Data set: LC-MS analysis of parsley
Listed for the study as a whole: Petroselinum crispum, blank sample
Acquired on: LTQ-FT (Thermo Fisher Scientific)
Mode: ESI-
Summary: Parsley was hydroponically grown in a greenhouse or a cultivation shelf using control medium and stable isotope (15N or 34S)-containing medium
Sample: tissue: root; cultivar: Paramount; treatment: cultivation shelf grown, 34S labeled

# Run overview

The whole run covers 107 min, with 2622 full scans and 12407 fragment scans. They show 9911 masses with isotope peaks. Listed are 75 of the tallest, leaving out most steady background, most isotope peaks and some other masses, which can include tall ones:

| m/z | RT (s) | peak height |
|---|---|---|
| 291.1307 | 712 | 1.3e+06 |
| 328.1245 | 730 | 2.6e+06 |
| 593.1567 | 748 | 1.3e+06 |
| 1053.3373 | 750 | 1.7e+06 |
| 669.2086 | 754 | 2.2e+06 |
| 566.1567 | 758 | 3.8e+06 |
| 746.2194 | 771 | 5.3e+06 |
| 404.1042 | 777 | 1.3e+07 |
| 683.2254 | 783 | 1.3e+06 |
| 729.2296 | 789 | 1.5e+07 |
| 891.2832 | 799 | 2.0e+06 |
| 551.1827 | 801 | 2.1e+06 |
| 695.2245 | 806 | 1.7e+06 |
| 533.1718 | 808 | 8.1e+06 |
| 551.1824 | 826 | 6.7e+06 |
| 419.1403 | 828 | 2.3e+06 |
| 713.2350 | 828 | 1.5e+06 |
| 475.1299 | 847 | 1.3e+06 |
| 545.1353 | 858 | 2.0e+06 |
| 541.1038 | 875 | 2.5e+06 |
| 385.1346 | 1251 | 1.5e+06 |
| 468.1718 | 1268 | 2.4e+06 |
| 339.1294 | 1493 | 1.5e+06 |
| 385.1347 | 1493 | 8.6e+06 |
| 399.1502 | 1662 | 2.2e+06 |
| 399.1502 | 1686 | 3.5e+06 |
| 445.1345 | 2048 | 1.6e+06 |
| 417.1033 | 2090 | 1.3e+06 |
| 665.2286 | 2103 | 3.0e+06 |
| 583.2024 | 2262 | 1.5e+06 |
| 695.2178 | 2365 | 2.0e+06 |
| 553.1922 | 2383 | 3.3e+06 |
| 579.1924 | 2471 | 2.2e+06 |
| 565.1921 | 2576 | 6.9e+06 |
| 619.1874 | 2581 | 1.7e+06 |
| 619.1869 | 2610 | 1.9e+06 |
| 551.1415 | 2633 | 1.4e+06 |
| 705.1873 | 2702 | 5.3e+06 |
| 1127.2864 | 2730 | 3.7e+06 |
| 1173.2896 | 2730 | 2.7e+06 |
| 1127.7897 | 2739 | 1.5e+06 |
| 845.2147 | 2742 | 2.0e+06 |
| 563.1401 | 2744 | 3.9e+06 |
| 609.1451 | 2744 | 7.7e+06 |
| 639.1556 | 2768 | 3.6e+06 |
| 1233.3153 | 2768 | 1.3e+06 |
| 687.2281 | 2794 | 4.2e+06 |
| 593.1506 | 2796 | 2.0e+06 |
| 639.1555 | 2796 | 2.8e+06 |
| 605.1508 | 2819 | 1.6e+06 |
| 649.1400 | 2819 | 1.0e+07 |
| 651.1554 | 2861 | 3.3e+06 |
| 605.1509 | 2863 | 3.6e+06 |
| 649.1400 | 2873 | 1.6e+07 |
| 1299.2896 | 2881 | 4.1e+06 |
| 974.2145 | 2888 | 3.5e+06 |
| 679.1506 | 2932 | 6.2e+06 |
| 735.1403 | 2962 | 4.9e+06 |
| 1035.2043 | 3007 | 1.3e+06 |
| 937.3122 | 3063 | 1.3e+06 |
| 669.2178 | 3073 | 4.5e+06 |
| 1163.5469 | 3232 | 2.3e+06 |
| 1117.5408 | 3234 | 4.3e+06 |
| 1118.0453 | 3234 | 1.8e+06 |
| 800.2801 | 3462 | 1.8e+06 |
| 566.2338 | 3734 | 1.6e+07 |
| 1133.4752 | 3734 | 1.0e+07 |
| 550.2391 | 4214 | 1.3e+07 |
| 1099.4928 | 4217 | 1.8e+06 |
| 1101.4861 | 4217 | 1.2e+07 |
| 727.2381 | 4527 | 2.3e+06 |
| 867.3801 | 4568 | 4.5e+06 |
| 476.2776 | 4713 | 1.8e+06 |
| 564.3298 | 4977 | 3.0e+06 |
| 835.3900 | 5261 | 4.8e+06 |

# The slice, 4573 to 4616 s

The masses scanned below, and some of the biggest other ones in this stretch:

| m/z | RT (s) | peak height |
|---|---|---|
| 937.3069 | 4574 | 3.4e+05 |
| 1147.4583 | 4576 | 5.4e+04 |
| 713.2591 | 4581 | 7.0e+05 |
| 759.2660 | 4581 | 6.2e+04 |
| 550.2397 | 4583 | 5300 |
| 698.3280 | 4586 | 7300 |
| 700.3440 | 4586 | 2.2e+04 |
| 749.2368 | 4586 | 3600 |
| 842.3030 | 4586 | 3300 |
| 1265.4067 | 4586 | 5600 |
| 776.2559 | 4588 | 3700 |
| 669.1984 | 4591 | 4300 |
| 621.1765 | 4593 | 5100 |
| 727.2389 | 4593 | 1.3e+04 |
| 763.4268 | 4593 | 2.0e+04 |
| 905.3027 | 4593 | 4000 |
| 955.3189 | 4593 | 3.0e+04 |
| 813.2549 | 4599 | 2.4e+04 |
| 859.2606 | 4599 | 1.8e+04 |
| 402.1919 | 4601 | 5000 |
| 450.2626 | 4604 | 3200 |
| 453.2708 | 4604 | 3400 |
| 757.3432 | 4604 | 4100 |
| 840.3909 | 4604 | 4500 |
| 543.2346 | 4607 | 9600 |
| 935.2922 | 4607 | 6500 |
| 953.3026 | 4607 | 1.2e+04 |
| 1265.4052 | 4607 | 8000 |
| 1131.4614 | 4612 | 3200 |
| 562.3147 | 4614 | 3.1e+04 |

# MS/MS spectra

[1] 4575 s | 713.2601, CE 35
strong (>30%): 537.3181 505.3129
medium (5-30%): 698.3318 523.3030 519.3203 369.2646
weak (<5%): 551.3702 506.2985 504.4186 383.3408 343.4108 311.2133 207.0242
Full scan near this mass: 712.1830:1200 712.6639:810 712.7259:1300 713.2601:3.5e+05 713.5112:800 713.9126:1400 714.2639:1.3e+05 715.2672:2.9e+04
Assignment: The ion is C40H41O12-. This scan alone may not settle the call. Much of the strong signal is not assigned to this ion.

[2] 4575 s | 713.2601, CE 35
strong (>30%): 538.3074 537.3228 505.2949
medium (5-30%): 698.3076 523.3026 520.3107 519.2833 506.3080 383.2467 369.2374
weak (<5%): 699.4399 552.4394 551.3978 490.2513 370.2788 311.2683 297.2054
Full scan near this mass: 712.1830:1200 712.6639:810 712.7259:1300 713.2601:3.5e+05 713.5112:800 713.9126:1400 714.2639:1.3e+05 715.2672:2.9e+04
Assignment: The ion is C40H41O12-. This scan alone may not settle the call. Much of the strong signal is not assigned to this ion.

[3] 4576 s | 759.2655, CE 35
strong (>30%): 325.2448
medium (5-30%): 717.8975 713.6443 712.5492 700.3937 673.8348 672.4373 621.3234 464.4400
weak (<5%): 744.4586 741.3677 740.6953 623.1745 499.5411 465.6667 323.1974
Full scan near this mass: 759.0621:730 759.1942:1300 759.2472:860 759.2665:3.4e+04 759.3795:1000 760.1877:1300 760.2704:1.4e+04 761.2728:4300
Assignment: Comes out with scan 1, and the two masses fit one molecule, C40H42O12, as [M-H]- there and [M+HCOO]- here. That would make the ion C41H43O14-.

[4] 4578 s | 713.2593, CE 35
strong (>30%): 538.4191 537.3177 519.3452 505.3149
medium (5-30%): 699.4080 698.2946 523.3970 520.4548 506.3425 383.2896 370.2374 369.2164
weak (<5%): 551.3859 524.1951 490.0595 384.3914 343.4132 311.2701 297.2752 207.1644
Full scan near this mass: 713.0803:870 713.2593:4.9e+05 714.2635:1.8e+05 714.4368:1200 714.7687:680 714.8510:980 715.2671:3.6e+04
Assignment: The ion is C40H41O12-. This scan alone may not settle the call. Much of the strong signal is not assigned to this ion.

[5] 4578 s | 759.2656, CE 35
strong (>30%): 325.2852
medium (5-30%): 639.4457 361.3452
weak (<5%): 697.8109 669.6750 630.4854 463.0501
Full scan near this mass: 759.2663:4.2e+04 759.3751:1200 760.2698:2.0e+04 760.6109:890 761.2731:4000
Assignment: Elutes with scan 1, and the two masses fit one molecule, C40H42O12, as [M-H]- there and [M+HCOO]- here. The ion is then C41H43O14-.

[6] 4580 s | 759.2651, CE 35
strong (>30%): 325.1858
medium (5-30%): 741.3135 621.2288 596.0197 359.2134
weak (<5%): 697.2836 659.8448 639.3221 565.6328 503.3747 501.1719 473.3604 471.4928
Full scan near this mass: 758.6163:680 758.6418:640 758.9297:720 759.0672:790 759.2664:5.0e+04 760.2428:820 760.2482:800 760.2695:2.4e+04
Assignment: Appears at about the same time as scan 1, and together they fit one molecule, C40H42O12, as [M-H]- there and [M+HCOO]- here. That would make the ion C41H43O14-.
Peak assignments:
- 325.1858 C14H29O8-

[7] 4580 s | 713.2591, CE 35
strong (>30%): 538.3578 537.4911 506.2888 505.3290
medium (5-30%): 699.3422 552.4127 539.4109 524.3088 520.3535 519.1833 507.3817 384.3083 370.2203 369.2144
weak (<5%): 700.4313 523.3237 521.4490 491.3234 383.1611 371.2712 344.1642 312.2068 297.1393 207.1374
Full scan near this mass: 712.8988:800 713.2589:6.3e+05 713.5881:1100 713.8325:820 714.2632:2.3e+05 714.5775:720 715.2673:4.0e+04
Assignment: The ion is C40H41O12-. This scan alone may not settle the call. Much of the strong signal is not assigned to this ion.

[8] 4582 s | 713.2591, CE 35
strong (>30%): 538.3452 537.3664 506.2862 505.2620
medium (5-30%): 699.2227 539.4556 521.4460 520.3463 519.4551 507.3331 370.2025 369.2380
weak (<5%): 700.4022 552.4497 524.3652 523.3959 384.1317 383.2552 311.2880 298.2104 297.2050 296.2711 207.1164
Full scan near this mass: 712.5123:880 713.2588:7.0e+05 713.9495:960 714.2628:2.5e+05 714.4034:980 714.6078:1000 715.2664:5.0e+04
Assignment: The ion is C40H41O12-. This scan alone may not settle the call. Much of the strong signal is not assigned to this ion.

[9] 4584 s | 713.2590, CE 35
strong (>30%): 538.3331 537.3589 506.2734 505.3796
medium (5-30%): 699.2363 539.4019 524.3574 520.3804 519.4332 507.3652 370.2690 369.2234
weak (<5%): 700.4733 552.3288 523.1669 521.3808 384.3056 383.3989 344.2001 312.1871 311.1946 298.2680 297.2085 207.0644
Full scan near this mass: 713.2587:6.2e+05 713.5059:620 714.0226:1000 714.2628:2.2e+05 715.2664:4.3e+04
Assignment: The ion is C40H41O12-. This scan alone may not settle the call. Much of the strong signal is not assigned to this ion.

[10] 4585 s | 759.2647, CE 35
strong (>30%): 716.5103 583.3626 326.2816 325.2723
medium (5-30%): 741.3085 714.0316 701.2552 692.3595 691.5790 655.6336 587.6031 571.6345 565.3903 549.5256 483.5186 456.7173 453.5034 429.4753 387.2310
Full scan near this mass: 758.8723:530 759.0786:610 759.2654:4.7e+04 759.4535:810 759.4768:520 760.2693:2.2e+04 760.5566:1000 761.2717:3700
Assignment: Elutes with scan 1, and together they fit one molecule, C40H42O12, as [M-H]- there and [M+HCOO]- here. So this ion is probably C41H43O14-.

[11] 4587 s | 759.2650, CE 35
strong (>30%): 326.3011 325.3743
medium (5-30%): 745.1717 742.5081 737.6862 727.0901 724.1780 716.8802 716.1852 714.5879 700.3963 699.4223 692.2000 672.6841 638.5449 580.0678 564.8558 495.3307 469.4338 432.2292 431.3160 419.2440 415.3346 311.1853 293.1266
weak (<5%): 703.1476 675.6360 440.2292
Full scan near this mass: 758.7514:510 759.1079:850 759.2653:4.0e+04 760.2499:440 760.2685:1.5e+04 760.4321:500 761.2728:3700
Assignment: This mass peaks at the same time as that of scan 1, and the two masses fit one molecule, C40H42O12, as [M-H]- there and [M+HCOO]- here. So this ion is probably C41H43O14-.

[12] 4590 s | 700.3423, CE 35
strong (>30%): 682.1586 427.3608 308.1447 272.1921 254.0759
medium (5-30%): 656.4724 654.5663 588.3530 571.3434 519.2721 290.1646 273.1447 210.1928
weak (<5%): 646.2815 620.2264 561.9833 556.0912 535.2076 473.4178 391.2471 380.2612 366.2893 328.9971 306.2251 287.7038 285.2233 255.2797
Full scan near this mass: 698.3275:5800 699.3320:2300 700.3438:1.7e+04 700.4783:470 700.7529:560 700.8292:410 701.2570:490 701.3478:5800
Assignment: No confident formula. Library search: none.

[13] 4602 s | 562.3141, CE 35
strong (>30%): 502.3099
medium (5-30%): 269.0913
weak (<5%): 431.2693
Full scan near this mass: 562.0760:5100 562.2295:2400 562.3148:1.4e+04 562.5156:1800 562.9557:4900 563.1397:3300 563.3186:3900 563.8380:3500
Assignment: Tentative composition C27H49NO9P-. This scan alone may not settle the call. The spectrum may be mixed.

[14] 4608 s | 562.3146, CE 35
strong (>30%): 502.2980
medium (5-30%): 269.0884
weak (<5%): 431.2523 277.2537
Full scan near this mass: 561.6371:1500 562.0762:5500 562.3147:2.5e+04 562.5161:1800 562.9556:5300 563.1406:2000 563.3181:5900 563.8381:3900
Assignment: Tentative composition C27H49NO9P-. This scan alone may not settle the call.

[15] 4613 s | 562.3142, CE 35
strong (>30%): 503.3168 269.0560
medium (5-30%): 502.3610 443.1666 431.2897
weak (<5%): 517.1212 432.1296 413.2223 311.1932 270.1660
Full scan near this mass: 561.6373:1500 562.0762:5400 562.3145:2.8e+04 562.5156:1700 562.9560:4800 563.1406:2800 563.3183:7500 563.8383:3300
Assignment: Tentative formulas, best first: C30H48N3O3S2- 0.11. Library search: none.

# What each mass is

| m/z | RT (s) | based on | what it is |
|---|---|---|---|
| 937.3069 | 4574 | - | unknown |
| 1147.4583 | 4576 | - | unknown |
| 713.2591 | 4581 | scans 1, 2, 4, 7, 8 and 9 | probably C40H41O12- (the spectrum may be mixed), which with 759.2660 and 749.2368 fits [M-H]- of C40H42O12 |
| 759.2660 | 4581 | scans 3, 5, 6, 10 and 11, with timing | probably [M+HCOO]- of the molecule that gives 713.2591 (C40H42O12) |
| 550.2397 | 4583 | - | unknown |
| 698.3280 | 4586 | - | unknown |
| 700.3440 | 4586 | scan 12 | unknown |
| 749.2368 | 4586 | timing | probably [M+Cl]- of the molecule that gives 713.2591 (C40H42O12) |
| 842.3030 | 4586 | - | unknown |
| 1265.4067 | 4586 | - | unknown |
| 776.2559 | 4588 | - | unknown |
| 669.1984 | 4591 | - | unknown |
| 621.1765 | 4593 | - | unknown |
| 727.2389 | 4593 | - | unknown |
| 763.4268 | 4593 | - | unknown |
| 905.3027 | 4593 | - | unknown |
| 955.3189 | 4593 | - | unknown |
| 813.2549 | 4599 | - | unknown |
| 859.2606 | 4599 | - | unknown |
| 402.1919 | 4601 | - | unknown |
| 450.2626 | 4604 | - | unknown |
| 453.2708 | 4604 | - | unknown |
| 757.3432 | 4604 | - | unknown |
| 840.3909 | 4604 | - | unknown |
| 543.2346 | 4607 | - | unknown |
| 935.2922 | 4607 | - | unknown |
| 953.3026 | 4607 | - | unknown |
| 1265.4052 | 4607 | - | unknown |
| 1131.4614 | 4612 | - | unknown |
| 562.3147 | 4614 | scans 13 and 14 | tentatively C27H49NO9P- (the spectrum may be mixed) |

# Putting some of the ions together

- At 4581 s, 3 masses probably come from one molecule, C40H42O12: 713.2591 [M-H]-, 759.2660 [M+HCOO]- and 749.2368 [M+Cl]-.